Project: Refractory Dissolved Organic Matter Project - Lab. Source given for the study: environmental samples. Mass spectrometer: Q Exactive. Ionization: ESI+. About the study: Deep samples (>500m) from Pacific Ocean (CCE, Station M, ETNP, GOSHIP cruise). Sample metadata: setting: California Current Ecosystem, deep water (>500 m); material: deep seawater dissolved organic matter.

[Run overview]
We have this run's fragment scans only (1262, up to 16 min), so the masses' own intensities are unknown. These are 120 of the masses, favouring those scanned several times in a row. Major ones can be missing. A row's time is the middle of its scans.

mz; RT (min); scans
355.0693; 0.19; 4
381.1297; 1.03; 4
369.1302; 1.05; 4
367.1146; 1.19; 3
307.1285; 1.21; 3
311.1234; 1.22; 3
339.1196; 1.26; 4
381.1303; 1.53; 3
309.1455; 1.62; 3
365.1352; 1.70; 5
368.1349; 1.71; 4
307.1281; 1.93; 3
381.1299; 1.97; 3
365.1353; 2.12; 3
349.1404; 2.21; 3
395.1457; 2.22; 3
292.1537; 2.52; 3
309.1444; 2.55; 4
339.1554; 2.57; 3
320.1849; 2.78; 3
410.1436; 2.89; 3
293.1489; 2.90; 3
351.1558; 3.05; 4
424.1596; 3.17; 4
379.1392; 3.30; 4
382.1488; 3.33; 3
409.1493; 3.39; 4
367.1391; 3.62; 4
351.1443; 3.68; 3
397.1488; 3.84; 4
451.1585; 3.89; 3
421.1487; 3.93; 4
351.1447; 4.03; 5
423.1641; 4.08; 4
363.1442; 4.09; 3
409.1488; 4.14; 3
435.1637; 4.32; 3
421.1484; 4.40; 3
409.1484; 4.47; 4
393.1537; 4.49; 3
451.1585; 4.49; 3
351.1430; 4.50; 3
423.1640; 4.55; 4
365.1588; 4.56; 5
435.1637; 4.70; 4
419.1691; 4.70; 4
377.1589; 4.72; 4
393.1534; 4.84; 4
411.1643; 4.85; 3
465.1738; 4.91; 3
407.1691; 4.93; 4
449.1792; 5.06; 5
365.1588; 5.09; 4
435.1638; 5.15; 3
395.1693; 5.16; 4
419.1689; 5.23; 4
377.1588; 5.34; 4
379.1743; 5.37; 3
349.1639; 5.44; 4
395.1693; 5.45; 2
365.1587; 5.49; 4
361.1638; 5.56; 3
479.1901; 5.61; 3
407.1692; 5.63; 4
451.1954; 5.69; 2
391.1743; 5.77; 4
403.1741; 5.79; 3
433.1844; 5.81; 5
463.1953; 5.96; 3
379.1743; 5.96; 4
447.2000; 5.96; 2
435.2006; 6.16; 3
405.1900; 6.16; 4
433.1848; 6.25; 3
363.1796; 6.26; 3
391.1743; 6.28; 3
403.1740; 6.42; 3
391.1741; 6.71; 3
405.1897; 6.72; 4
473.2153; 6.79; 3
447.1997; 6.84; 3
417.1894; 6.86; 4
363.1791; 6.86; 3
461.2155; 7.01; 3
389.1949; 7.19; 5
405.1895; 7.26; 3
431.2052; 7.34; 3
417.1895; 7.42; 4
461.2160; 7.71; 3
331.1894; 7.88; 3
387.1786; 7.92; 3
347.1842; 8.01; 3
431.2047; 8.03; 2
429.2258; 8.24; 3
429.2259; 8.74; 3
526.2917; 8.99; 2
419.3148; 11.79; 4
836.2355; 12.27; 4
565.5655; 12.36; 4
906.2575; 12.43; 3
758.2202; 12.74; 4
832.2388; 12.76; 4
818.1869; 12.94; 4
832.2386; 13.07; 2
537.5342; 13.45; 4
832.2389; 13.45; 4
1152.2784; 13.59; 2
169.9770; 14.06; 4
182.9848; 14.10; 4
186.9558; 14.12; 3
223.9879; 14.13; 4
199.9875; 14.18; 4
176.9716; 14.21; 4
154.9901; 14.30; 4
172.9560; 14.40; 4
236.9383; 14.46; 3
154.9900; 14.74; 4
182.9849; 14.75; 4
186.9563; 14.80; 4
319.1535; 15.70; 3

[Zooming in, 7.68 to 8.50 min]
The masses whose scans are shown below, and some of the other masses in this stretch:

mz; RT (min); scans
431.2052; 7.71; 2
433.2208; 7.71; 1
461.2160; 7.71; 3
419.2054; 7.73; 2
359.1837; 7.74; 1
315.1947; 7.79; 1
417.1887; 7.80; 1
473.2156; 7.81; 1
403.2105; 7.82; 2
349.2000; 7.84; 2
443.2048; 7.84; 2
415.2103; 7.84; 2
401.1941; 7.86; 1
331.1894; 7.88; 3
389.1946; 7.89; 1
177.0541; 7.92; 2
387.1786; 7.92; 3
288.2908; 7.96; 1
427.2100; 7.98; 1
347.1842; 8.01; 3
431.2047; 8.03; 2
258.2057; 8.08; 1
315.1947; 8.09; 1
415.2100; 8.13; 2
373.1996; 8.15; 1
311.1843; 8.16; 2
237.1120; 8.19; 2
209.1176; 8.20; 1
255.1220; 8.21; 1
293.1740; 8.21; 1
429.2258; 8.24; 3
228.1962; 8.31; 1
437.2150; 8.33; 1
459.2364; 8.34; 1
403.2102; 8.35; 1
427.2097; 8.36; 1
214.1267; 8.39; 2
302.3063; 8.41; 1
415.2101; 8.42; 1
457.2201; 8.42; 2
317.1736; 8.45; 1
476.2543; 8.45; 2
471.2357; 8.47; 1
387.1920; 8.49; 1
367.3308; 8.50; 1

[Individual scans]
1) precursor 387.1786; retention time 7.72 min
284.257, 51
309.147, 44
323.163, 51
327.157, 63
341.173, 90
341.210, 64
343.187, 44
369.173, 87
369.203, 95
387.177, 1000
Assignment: Tentative composition C22H27O6+. Possibly formed in the source. (p = 0.89).
Peaks: 309.147 C20H21O3+ (loss of C2H6O3); 323.163 C21H23O3+ (loss of CH2O2 + H2O); 327.157 C20H23O4+ (loss of C2H4O2); 341.173 C21H25O4+ (loss of CH2O2); 387.177 C22H27O6+ (precursor)

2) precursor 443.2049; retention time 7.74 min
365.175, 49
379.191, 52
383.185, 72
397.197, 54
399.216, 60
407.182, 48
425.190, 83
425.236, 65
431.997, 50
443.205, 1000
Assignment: Tentative composition C25H31O7+.

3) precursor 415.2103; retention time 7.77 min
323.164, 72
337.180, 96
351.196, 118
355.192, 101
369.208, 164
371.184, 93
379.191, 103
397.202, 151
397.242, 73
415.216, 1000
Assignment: Unassigned.

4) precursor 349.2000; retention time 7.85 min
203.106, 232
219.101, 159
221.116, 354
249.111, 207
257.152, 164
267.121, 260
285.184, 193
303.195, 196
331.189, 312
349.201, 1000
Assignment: Ion C20H29O5+, likely [M+H]+ of C20H28O5; structure open. (p = 0.88).
Peaks: 203.106 C13H15O2+; 219.101 C13H15O3+; 221.116 C13H17O3+; 249.111 C14H17O4+; 257.152 C17H21O2+ (loss of C3H8O3); 267.121 C14H19O5+ (loss of C6H10); 285.184 C19H25O2+ (loss of CH2O2 + H2O); 303.195 C19H27O3+ (loss of CH2O2); 331.189 C20H27O4+ (loss of H2O); 349.201 C20H29O5+ (precursor)

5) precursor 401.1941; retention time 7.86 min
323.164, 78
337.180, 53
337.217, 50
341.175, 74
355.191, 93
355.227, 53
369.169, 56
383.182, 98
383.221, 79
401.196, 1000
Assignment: Reads as metal adduct ion. (p = 0.54)

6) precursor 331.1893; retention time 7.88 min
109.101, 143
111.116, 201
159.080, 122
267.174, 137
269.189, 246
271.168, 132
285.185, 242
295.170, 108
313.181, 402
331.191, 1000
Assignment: Comes out with scan 4, and together they fit one molecule, C20H28O5, as [M+H]+ there and [M+H-H2O]+ here. Going by this scan only: Neutral losses: C2H4O2 to 271.168, CH2O2 + H2O to 267.174. By mass alone: 111.116 C8H15+, 109.101 C8H13+.

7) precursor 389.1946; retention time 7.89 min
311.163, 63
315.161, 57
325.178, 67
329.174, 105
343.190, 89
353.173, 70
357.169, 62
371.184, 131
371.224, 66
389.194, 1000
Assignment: Composition C22H29O6+; not identified further. (p = 1.00).
Peaks: 311.163 C20H23O3+ (loss of C2H6O3); 325.178 C21H25O3+ (loss of CH2O2 + H2O); 329.174 C20H25O4+ (loss of C2H4O2); 343.190 C21H27O4+ (loss of CH2O2); 353.173 C22H25O4+ (loss of 2 H2O); 371.184 C22H27O5+ (loss of H2O); 389.194 C22H29O6+ (precursor)

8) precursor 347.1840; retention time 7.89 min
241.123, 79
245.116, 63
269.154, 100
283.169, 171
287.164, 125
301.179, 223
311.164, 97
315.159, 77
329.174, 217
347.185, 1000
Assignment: Ion C20H27O5+, likely [M+H]+ of C20H26O5; structure open. (p = 0.73).
Peaks: 245.116 C15H17O3+; 283.169 C19H23O2+ (loss of CH2O2 + H2O); 287.164 C18H23O3+ (loss of C2H4O2); 301.179 C19H25O3+ (loss of CH2O2); 311.164 C20H23O3+ (loss of 2 H2O); 315.159 C19H23O4+ (loss of CH4O); 347.185 C20H27O5+ (precursor)

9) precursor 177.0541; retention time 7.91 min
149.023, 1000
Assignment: [M+H-H2O]+ of C10H10O4; best candidate, uncertain: Monoethyl phthalate, CCOC(=O)c1ccccc1C(=O)O. (p = 0.63).
Peaks: 149.023 C8H5O3+ (loss of C2H4)
Ranked candidates for C10H10O4 [M+H-H2O]+: Monoethyl phthalate, CCOC(=O)c1ccccc1C(=O)O 0.63; other 0.37

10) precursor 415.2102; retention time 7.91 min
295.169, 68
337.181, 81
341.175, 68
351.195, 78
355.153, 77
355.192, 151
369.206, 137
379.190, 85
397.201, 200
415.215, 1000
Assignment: Unknown.

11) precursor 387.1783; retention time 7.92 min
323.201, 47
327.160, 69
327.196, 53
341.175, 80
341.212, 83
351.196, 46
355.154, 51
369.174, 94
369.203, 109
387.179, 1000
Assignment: No confident match or formula.

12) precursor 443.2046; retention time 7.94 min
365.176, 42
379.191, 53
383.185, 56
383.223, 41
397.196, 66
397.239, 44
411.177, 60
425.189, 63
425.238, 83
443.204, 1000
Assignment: Tentative composition C25H31O7+. A better scan would help confirm this.

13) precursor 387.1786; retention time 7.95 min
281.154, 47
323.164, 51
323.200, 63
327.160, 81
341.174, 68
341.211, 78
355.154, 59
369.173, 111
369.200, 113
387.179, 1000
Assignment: Tentative composition C22H27O6+. Another ion of the same compound would help confirm this.

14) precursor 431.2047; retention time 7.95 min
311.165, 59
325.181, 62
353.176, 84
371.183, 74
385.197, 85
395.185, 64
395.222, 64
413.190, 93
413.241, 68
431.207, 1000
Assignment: Tentative composition C24H31O7+. A better scan would help confirm this.

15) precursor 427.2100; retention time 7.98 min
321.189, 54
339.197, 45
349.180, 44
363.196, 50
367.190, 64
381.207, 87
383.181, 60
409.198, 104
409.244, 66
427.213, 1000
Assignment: Neutral losses: H2O to 409.198.

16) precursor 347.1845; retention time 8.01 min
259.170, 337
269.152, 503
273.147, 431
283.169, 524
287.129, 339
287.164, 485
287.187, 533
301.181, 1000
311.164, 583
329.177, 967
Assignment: Ion C20H27O5+, likely [M+H]+ of C20H26O5; structure open.

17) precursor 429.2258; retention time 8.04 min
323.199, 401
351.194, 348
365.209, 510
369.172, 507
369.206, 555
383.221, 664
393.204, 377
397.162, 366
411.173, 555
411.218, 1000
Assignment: Tentative composition C25H33O6+. (p = 0.84).
Peaks: 323.199 C22H27O2+; 351.194 C23H27O3+ (loss of C2H6O3); 365.209 C24H29O3+ (loss of CH2O2 + H2O); 383.221 C24H31O4+ (loss of CH2O2); 393.204 C25H29O4+ (loss of 2 H2O)

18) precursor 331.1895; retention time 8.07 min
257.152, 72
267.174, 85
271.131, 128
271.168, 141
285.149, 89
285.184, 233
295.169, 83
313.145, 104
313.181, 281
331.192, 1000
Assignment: This mass peaks at the same time as that of scan 4, and together they fit one molecule, C20H28O5, as [M+H]+ there and [M+H-H2O]+ here. Going by this scan only: Neutral losses: CH2O2 to 285.184, C2H4O2 to 271.168, CH2O2 + H2O to 267.174.

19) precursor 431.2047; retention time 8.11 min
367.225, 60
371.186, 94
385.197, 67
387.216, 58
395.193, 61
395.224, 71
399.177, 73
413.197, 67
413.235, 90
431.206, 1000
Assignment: Composition C24H31O7+; not identified further. A better scan would help confirm this. (p = 0.91).
Peaks: 387.216 C23H31O5+ (loss of CO2); 399.177 C23H27O6+ (loss of CH4O); 431.206 C24H31O7+ (precursor)

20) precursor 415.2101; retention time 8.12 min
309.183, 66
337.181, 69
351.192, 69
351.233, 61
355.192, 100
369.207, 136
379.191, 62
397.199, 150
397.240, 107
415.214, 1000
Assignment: Neutral losses: H2O to 397.199.

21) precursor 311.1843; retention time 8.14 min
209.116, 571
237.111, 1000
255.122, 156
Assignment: Ion C17H27O5+, likely [M+H]+ of C17H26O5; structure open. (p = 0.83).
Peaks: 209.116 C12H17O3+; 237.111 C13H17O4+ (loss of C4H10O); 255.122 C13H19O5+ (loss of C4H8)

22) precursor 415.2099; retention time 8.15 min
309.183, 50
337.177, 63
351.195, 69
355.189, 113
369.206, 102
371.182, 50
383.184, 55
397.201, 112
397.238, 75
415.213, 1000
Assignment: Unassigned.

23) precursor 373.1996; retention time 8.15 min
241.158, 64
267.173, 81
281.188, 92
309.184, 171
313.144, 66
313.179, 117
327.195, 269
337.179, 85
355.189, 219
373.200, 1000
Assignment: Tentative composition C22H29O5+. (p = 0.70).
Peaks: 241.158 C17H21O+; 267.173 C19H23O+; 281.188 C20H25O+ (loss of C2H4O4); 309.184 C21H25O2+ (loss of CH2O2 + H2O); 313.179 C20H25O3+ (loss of C2H4O2); 337.179 C22H25O3+ (loss of 2 H2O); 355.189 C22H27O4+ (loss of H2O); 373.200 C22H29O5+ (precursor)

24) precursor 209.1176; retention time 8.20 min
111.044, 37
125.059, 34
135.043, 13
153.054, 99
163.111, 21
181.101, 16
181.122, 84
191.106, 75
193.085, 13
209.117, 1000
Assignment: Composition C12H17O3+; not identified further. (p = 0.99).
Peaks: 111.044 C6H7O2+ (loss of C6H10O); 125.059 C7H9O2+ (loss of C5H8O); 135.043 C8H7O2+ (loss of C4H10O); 153.054 C8H9O3+ (loss of C4H8); 163.111 C11H15O+ (loss of CH2O2); 181.122 C11H17O2+ (loss of CO); 191.106 C12H15O2+ (loss of H2O); 193.085 C11H13O3+ (loss of CH4); 209.117 C12H17O3+ (precursor)

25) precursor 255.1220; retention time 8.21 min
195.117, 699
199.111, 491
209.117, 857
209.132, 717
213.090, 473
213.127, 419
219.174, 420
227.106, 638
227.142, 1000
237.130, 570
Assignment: Composition C13H19O5+; not identified further. A better scan would help confirm this.

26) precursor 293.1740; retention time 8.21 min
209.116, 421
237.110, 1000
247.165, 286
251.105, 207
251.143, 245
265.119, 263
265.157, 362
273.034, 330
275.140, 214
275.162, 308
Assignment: Ion C17H25O4+, likely [M+H]+ of C17H24O4; structure open.

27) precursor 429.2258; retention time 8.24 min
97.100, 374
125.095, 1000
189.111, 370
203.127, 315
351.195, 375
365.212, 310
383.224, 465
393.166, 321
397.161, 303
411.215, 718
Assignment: Neutral losses: H2O to 411.215. By mass alone: 125.095 C8H13O+, 97.100 C7H13+.

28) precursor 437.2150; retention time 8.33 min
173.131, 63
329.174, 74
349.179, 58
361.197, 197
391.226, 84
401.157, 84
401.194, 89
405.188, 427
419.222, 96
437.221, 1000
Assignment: Neutral losses: CH4O to 405.188.

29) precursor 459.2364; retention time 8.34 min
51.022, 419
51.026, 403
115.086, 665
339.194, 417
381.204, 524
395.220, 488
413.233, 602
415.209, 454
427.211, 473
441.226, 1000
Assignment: Composition C26H35O7+; not identified further. (p = 0.95).
Peaks: 51.022 C4H3+; 339.194 C22H27O3+; 381.204 C24H29O4+ (loss of C2H6O3); 395.220 C25H31O4+ (loss of CH2O2 + H2O); 415.209 C24H31O6+ (loss of C2H4O); 441.226 C26H33O6+ (loss of H2O)

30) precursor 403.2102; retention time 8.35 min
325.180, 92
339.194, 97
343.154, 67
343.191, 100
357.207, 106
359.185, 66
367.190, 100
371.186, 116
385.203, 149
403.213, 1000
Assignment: Neutral losses: CH2O2 + H2O to 339.194.

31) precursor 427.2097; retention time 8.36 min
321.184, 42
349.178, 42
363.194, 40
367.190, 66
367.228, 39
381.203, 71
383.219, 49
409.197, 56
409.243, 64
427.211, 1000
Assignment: Tentative composition C25H31O6+. Another ion of the same compound would help confirm this. (p = 0.51).
Peaks: 321.184 C22H25O2+; 349.178 C23H25O3+ (loss of C2H6O3); 363.194 C24H27O3+ (loss of CH2O2 + H2O); 381.203 C24H29O4+ (loss of CH2O2); 383.219 C24H31O4+ (loss of CO2); 427.211 C25H31O6+ (precursor)

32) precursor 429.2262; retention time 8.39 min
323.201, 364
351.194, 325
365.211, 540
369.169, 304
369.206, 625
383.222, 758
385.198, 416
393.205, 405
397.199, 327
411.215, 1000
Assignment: Neutral losses: H2O to 411.215, CH4O to 397.199, 2 H2O to 393.205.

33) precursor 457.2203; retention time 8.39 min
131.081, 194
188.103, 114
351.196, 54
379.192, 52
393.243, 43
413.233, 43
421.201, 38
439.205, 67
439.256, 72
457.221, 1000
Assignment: Tentative composition C26H33O7+. A better scan would help confirm this.

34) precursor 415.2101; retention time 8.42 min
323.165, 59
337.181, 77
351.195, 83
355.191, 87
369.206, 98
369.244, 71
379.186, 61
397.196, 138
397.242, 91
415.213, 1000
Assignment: Not annotated.

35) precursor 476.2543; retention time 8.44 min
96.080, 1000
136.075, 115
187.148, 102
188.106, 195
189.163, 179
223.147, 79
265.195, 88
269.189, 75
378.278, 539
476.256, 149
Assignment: Neutral losses: H3PO4 to 378.278. By mass alone: 136.075 C8H10NO+, 96.080 C6H10N+. Candidate ion formulas, none certain: C26H39NO5P+ 0.09.

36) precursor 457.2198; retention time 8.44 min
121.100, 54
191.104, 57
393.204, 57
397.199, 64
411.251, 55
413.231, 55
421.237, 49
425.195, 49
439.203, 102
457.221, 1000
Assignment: Tentative composition C26H33O7+. A better scan would help confirm this. (p = 0.81).
Peaks: 121.100 C9H13+; 393.204 C25H29O4+ (loss of CH2O2 + H2O); 397.199 C24H29O5+ (loss of C2H4O2); 413.231 C25H33O5+ (loss of CO2); 425.195 C25H29O6+ (loss of CH4O); 457.221 C26H33O7+ (precursor)
Ranked candidates for C26H32O7 [M+H]+: Berkeleydione, C=C1C2(C)CC3C(C)=C4CC(=O)OC(C)(C)C4=CCC3(C)C1(C(=O)OC)C(=O)C(C)(O)C2=O 0.15; other 0.85

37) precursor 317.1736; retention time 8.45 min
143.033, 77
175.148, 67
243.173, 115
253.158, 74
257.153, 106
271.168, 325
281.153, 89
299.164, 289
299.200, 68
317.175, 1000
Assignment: Ion C19H25O4+, likely [M+H]+ of C19H24O4; structure open. (p = 0.84).
Peaks: 143.033 C6H7O4+; 175.148 C13H19+; 243.173 C17H23O+ (loss of C2H2O3); 253.158 C18H21O+ (loss of CH2O2 + H2O); 257.153 C17H21O2+ (loss of C2H4O2); 271.168 C18H23O2+ (loss of CH2O2); 281.153 C19H21O2+ (loss of 2 H2O); 317.175 C19H25O4+ (precursor)

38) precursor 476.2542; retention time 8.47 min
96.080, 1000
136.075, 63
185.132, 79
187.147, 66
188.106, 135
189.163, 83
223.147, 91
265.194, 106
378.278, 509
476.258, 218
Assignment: Neutral losses: H3PO4 to 378.278. By mass alone: 136.075 C8H10NO+, 96.080 C6H10N+.

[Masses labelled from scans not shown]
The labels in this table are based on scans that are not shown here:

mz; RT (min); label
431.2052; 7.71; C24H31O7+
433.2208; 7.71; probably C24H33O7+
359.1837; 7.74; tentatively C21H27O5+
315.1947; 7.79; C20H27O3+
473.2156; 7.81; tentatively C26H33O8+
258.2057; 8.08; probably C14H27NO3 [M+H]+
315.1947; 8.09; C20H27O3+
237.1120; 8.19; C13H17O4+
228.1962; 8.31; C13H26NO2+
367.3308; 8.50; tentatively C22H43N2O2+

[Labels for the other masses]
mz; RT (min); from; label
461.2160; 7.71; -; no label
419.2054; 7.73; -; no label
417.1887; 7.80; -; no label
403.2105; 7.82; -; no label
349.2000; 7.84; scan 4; probably C20H28O5 [M+H]+
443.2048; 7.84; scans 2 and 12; tentatively C25H31O7+
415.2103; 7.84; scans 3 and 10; no label
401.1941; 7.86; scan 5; probably a metal adduct ion
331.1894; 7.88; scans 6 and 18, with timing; probably [M+H-H2O]+ of the molecule that gives 349.2000 (C20H28O5)
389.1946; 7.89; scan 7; C22H29O6+
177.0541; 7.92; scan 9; tentatively Monoethyl phthalate, C10H10O4 [M+H-H2O]+, usually a lab contaminant
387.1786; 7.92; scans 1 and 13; tentatively C22H27O6+
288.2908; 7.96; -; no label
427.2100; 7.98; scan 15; no label
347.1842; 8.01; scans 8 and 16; probably C20H26O5 [M+H]+
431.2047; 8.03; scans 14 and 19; tentatively C24H31O7+
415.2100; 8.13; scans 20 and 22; no label
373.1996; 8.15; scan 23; tentatively C22H29O5+
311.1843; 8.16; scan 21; probably C17H26O5 [M+H]+
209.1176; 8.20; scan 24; C12H17O3+
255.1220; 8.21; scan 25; probably C13H19O5+
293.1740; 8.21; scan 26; probably C17H24O4 [M+H]+
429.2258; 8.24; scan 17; tentatively C25H33O6+
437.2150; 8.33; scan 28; no label
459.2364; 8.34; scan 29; C26H35O7+
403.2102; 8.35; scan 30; no label
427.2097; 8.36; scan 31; tentatively C25H31O6+
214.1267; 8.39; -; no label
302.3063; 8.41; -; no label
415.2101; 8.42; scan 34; no label
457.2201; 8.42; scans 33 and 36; tentatively C26H33O7+
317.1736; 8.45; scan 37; probably C19H24O4 [M+H]+
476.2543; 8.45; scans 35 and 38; no label
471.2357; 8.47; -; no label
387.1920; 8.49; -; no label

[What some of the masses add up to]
- At 7.84 min, 2 masses probably come from one molecule, C20H28O5: 349.2000 [M+H]+ and 331.1894 [M+H-H2O]+.